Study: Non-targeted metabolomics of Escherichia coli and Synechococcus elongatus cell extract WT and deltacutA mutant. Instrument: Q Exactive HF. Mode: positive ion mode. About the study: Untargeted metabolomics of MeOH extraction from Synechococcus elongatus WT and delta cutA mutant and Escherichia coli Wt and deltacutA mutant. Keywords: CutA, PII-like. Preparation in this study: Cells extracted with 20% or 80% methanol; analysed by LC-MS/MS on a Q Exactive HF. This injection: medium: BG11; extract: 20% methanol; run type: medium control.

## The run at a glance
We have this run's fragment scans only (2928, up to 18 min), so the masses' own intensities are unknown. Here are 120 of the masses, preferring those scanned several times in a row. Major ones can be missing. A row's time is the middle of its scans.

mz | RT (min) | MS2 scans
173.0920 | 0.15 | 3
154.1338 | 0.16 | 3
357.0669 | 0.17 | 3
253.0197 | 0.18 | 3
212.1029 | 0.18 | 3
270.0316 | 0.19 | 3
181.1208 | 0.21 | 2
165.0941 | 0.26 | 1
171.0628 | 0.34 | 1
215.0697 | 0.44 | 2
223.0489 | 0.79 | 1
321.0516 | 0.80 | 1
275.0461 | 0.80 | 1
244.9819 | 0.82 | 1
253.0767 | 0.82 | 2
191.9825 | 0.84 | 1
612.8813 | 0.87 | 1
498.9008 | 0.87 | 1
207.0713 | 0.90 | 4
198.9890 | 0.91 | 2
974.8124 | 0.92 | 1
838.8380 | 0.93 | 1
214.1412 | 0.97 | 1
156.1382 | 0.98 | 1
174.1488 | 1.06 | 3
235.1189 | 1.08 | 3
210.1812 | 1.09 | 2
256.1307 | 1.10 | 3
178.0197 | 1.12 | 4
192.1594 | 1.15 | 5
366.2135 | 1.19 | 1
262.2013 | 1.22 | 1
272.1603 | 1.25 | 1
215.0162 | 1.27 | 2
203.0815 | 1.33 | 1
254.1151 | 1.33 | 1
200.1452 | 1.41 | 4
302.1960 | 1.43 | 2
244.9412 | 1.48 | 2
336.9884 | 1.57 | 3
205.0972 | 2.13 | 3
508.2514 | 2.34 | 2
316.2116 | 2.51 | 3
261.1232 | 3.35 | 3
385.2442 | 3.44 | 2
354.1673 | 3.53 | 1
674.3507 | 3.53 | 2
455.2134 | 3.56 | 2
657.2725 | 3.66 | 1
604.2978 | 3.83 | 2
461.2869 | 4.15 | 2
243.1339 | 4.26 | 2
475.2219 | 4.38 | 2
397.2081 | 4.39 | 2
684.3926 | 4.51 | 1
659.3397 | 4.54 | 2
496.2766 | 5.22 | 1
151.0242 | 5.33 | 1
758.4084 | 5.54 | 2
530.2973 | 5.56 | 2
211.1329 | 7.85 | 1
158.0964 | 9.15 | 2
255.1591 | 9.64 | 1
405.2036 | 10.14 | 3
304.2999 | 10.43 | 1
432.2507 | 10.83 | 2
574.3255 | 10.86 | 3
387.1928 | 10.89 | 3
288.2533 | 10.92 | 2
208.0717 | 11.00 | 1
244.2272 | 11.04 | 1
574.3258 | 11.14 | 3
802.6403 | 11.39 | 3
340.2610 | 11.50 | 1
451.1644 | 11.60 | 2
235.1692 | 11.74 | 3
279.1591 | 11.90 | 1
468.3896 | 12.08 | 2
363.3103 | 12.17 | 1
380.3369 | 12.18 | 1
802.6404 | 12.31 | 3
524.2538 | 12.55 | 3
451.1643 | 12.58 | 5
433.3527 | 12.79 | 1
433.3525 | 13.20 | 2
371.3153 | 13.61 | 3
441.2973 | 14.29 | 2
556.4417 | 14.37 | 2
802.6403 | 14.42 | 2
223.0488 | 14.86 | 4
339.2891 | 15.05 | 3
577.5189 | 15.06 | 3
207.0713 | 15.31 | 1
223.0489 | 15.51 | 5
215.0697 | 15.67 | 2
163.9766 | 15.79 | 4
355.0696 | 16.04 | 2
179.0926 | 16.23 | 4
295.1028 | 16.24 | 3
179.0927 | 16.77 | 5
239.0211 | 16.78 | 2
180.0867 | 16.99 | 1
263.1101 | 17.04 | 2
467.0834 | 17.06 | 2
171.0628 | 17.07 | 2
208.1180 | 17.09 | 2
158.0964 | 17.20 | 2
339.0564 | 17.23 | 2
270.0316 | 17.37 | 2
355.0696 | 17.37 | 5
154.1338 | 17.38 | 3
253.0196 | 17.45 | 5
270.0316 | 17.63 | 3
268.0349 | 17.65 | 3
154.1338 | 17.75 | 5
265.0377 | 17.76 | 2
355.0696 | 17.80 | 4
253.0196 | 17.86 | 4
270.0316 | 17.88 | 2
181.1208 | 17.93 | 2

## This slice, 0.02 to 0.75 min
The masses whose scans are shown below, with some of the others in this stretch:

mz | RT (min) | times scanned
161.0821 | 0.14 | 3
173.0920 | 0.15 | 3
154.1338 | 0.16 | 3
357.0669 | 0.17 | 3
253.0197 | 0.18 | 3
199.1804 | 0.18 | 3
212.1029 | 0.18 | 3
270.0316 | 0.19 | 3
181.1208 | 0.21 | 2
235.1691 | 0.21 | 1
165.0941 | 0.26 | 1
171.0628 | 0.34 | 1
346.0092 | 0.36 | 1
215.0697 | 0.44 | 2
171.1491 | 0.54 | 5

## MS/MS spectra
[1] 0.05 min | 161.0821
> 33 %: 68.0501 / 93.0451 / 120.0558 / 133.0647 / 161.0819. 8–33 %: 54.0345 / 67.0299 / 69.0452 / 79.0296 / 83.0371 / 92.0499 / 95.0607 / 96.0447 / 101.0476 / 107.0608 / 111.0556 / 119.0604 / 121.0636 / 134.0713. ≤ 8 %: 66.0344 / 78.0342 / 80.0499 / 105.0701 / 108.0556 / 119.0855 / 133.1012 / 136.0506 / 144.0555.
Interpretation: Ion formula C8H9N4+; adduct and structure open.
Annotated peaks: 54.0345 C3H4N+; 66.0344 C4H4N+; 67.0299 C3H3N2+; 68.0501 C4H6N+; 69.0452 C3H5N2+; 78.0342 C5H4N+; 79.0296 C4H3N2+; 80.0499 C5H6N+; 92.0499 C6H6N+; 93.0451 C5H5N2+; 95.0607 C5H7N2+; 107.0608 C6H7N2+; 108.0556 C5H6N3+; 119.0604 C7H7N2+; 120.0558 C6H6N3+; 121.0636 C6H7N3+•; 134.0713 C7H8N3+; 144.0555 C8H6N3+; 161.0819 C8H9N4+ precursor

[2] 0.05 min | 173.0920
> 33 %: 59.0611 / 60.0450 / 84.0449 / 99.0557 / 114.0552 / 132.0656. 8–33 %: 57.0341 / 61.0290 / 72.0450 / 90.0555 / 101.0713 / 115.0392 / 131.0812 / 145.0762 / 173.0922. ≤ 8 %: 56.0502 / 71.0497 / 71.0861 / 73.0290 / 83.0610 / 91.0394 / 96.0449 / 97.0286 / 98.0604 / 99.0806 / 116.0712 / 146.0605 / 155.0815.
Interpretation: Ion formula C7H13N2O3+; adduct and structure open.
Annotated peaks: 56.0502 C3H6N+; 57.0341 C3H5O+; 59.0611 C2H7N2+; 60.0450 C2H6NO+; 61.0290 C2H5O2+; 71.0861 C5H11+; 72.0450 C3H6NO+; 83.0610 C4H7N2+; 84.0449 C4H6NO+; 90.0555 C3H8NO2+; 91.0394 C3H7O3+; 99.0557 C4H7N2O+; 101.0713 C4H9N2O+; 114.0552 C5H8NO2+; 115.0392 C5H7O3+; 116.0712 C5H10NO2+; 131.0812 C5H11N2O2+; 132.0656 C5H10NO3+; 155.0815 C7H11N2O2+; 173.0922 C7H13N2O3+ precursor

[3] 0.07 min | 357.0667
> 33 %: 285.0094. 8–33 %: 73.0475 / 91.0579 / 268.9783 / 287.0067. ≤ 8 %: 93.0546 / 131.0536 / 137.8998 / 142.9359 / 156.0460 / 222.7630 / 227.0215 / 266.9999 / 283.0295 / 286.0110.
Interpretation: Likely siloxane background ion.

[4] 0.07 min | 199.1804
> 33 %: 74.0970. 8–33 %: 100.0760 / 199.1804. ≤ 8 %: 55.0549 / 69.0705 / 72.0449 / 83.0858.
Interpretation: C11H23N2O+; most likely C11H22N2O as [M+H]+. No structure assigned. Class: Organic carbonic acids and derivatives.
Possible structures for C11H22N2O [M+H]+ (probability): 0.20 3-cyclohexyl-1,1-diethylurea, CCN(CC)C(=O)NC1CCCCC1; 0.80 other
Annotated peaks: 72.0449 C3H6NO+; 74.0970 C4H12N+; 83.0858 C6H11+; 100.0760 C5H10NO+; 199.1804 C11H23N2O+ precursor

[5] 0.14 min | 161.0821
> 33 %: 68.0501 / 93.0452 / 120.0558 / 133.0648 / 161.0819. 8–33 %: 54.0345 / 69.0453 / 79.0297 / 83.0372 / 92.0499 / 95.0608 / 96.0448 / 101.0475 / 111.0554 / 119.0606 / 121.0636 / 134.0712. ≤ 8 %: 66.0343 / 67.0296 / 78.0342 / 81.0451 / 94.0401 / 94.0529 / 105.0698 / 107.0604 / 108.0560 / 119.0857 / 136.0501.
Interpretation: Ion formula C8H9N4+; adduct and structure open.
Annotated peaks: 54.0345 C3H4N+; 66.0343 C4H4N+; 67.0296 C3H3N2+; 68.0501 C4H6N+; 69.0453 C3H5N2+; 78.0342 C5H4N+; 79.0297 C4H3N2+; 81.0451 C4H5N2+; 92.0499 C6H6N+; 93.0452 C5H5N2+; 94.0401 C4H4N3+; 95.0608 C5H7N2+; 107.0604 C6H7N2+; 108.0560 C5H6N3+; 119.0606 C7H7N2+; 120.0558 C6H6N3+; 121.0636 C6H7N3+•; 134.0712 C7H8N3+; 161.0819 C8H9N4+ precursor

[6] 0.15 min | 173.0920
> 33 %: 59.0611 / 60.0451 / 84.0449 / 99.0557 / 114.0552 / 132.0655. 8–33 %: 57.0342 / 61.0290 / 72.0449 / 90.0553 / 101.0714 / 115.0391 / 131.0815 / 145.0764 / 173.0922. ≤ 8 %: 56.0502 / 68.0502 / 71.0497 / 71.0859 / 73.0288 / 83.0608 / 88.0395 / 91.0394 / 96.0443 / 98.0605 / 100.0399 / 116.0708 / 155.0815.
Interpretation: Ion formula C7H13N2O3+; adduct and structure open.
Annotated peaks: 56.0502 C3H6N+; 57.0342 C3H5O+; 59.0611 C2H7N2+; 60.0451 C2H6NO+; 61.0290 C2H5O2+; 68.0502 C4H6N+; 71.0859 C5H11+; 72.0449 C3H6NO+; 73.0288 C3H5O2+; 83.0608 C4H7N2+; 84.0449 C4H6NO+; 90.0553 C3H8NO2+; 98.0605 C5H8NO+; 99.0557 C4H7N2O+; 101.0714 C4H9N2O+; 114.0552 C5H8NO2+; 115.0391 C5H7O3+; 116.0708 C5H10NO2+; 131.0815 C5H11N2O2+; 132.0655 C5H10NO3+; 173.0922 C7H13N2O3+ precursor

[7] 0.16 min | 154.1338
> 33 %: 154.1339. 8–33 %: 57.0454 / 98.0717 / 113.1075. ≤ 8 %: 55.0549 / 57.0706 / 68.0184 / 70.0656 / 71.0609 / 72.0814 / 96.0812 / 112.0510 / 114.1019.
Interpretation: Ion formula C8H16N3+; adduct and structure open.
Annotated peaks: 55.0549 C4H7+; 57.0454 C2H5N2+; 57.0706 C4H9+; 70.0656 C4H8N+; 72.0814 C4H10N+; 96.0812 C6H10N+; 98.0717 C4H8N3+; 113.1075 C6H13N2+; 154.1339 C8H16N3+ precursor

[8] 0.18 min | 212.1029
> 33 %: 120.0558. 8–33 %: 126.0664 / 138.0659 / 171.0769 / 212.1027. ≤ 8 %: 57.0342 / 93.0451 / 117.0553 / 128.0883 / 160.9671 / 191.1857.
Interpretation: Ion formula C9H14N3O3+; adduct and structure open.
Annotated peaks: 57.0342 C3H5O+; 93.0451 C5H5N2+; 120.0558 C6H6N3+; 126.0664 C5H8N3O+; 138.0659 C6H8N3O+; 171.0769 C7H11N2O3+; 212.1027 C9H14N3O3+ precursor

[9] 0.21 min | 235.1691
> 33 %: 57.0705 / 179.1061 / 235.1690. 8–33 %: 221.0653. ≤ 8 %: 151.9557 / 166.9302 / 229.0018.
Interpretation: C15H23O2+; most likely C15H22O2 as [M+H]+. No structure assigned. This scan alone may not settle the call.
Possible structures for C15H22O2 [M+H]+ (probability): 0.42 3,5-Ditert-butyl-4-hydroxybenzaldehyde, CC(C)(C)c1cc(C=O)cc(C(C)(C)C)c1O; 0.03 3,5-Di-tert-butylsalicylaldehyde, CC(C)(C)c1cc(C=O)c(O)c(C(C)(C)C)c1; 0.55 other
Annotated peaks: 57.0705 C4H9+; 179.1061 C11H15O2+; 235.1690 C15H23O2+ precursor

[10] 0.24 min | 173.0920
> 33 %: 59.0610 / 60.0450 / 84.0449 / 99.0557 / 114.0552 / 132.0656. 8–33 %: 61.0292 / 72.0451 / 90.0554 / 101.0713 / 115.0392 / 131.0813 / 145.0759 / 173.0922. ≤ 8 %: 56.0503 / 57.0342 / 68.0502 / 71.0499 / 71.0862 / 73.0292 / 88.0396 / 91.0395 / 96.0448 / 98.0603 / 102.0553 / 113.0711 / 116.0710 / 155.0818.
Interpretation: Ion formula C7H13N2O3+; adduct and structure open.
Annotated peaks: 56.0503 C3H6N+; 57.0342 C3H5O+; 59.0610 C2H7N2+; 60.0450 C2H6NO+; 61.0292 C2H5O2+; 72.0451 C3H6NO+; 73.0292 C3H5O2+; 84.0449 C4H6NO+; 90.0554 C3H8NO2+; 91.0395 C3H7O3+; 96.0448 C5H6NO+; 99.0557 C4H7N2O+; 101.0713 C4H9N2O+; 114.0552 C5H8NO2+; 115.0392 C5H7O3+; 116.0710 C5H10NO2+; 131.0813 C5H11N2O2+; 132.0656 C5H10NO3+; 155.0818 C7H11N2O2+; 173.0922 C7H13N2O3+ precursor

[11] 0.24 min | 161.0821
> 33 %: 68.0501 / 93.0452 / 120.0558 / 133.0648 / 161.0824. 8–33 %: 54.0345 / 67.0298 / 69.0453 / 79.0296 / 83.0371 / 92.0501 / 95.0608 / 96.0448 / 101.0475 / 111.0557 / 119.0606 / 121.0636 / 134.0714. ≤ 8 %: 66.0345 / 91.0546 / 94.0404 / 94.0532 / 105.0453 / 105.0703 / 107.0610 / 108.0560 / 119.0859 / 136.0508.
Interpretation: Ion formula C8H9N4+; adduct and structure open.
Annotated peaks: 54.0345 C3H4N+; 66.0345 C4H4N+; 67.0298 C3H3N2+; 68.0501 C4H6N+; 69.0453 C3H5N2+; 79.0296 C4H3N2+; 92.0501 C6H6N+; 93.0452 C5H5N2+; 94.0404 C4H4N3+; 95.0608 C5H7N2+; 105.0453 C6H5N2+; 107.0610 C6H7N2+; 108.0560 C5H6N3+; 119.0606 C7H7N2+; 120.0558 C6H6N3+; 121.0636 C6H7N3+•; 134.0714 C7H8N3+; 161.0824 C8H9N4+ precursor

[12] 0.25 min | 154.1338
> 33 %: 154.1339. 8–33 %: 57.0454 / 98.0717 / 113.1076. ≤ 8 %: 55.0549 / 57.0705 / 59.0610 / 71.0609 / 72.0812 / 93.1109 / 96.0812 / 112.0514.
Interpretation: Ion formula C8H16N3+; adduct and structure open.
Annotated peaks: 55.0549 C4H7+; 57.0454 C2H5N2+; 57.0705 C4H9+; 71.0609 C3H7N2+; 72.0812 C4H10N+; 96.0812 C6H10N+; 98.0717 C4H8N3+; 113.1076 C6H13N2+; 154.1339 C8H16N3+ precursor

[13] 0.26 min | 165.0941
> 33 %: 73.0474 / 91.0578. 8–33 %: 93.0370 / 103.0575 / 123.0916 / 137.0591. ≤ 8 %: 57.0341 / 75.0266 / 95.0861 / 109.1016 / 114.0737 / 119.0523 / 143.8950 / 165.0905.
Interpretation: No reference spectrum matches. Formula: undetermined.

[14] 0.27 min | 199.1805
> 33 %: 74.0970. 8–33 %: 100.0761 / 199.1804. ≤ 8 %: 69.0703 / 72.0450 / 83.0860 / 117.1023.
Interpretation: C11H23N2O+; most likely C11H22N2O as [M+H]+. No structure assigned. Class: Organic carbonic acids and derivatives.
Possible structures for C11H22N2O [M+H]+ (probability): 0.20 3-cyclohexyl-1,1-diethylurea, CCN(CC)C(=O)NC1CCCCC1; 0.80 other
Annotated peaks: 72.0450 C3H6NO+; 74.0970 C4H12N+; 83.0860 C6H11+; 100.0761 C5H10NO+; 199.1804 C11H23N2O+ precursor

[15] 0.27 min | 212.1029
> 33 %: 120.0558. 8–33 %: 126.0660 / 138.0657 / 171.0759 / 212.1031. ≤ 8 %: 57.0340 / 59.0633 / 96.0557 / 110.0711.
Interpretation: Ion formula C9H14N3O3+; adduct and structure open.
Annotated peaks: 57.0340 C3H5O+; 96.0557 C4H6N3+; 110.0711 C5H8N3+; 120.0558 C6H6N3+; 126.0660 C5H8N3O+; 138.0657 C6H8N3O+; 171.0759 C7H11N2O3+; 212.1031 C9H14N3O3+ precursor

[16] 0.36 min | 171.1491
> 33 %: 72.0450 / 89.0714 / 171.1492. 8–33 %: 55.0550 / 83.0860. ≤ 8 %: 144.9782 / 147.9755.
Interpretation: C9H19N2O+; most likely C9H18N2O as [M+H]+. No structure assigned.
Possible structures for C9H18N2O [M+H]+ (probability): 0.28 3-Cyclohexyl-1,1-dimethylurea, CN(C)C(=O)NC1CCCCC1; 0.72 other
Annotated peaks: 55.0550 C4H7+; 72.0450 C3H6NO+; 83.0860 C6H11+; 89.0714 C3H9N2O+; 171.1492 C9H19N2O+ precursor

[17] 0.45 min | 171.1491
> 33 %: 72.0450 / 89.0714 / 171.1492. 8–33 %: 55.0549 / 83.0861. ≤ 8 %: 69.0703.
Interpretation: C9H19N2O+; most likely C9H18N2O as [M+H]+. No structure assigned.
Possible structures for C9H18N2O [M+H]+ (probability): 0.28 3-Cyclohexyl-1,1-dimethylurea, CN(C)C(=O)NC1CCCCC1; 0.72 other
Annotated peaks: 55.0549 C4H7+; 72.0450 C3H6NO+; 83.0861 C6H11+; 89.0714 C3H9N2O+; 171.1492 C9H19N2O+ precursor

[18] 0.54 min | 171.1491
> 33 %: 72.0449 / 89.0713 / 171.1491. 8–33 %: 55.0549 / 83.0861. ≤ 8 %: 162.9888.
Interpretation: C9H19N2O+; most likely C9H18N2O as [M+H]+. No structure assigned.
Possible structures for C9H18N2O [M+H]+ (probability): 0.28 3-Cyclohexyl-1,1-dimethylurea, CN(C)C(=O)NC1CCCCC1; 0.72 other
Annotated peaks: 55.0549 C4H7+; 72.0449 C3H6NO+; 83.0861 C6H11+; 89.0713 C3H9N2O+; 171.1491 C9H19N2O+ precursor

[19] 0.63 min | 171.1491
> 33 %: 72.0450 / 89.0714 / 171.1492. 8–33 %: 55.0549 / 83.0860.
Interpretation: C9H19N2O+; most likely C9H18N2O as [M+H]+. No structure assigned.
Possible structures for C9H18N2O [M+H]+ (probability): 0.28 3-Cyclohexyl-1,1-dimethylurea, CN(C)C(=O)NC1CCCCC1; 0.72 other
Annotated peaks: 55.0549 C4H7+; 72.0450 C3H6NO+; 83.0860 C6H11+; 89.0714 C3H9N2O+; 171.1492 C9H19N2O+ precursor

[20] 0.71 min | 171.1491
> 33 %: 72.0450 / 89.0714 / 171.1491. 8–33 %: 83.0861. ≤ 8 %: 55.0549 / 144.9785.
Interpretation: C9H19N2O+; most likely C9H18N2O as [M+H]+. No structure assigned.
Possible structures for C9H18N2O [M+H]+ (probability): 0.28 3-Cyclohexyl-1,1-dimethylurea, CN(C)C(=O)NC1CCCCC1; 0.72 other
Annotated peaks: 55.0549 C4H7+; 72.0450 C3H6NO+; 83.0861 C6H11+; 89.0714 C3H9N2O+; 171.1491 C9H19N2O+ precursor

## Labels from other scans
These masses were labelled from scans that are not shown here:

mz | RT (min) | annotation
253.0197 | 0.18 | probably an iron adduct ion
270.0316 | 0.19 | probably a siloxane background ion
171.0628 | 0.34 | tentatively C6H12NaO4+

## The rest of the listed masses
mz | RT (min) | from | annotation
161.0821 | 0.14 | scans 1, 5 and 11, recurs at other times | C8H9N4+ (perhaps background, or a peak's tail)
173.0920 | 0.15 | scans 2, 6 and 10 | C7H13N2O3+
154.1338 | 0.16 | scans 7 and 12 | C8H16N3+
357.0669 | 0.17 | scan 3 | probably a siloxane background ion
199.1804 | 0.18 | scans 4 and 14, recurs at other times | probably C11H22N2O [M+H]+ (perhaps background, or a peak's tail)
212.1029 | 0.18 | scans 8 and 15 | C9H14N3O3+
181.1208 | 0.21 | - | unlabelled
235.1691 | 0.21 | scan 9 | probably C15H22O2 [M+H]+
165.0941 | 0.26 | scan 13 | unlabelled
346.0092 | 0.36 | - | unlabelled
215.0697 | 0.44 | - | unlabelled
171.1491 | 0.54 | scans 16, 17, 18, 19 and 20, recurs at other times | probably C9H18N2O [M+H]+ (perhaps background, or a peak's tail)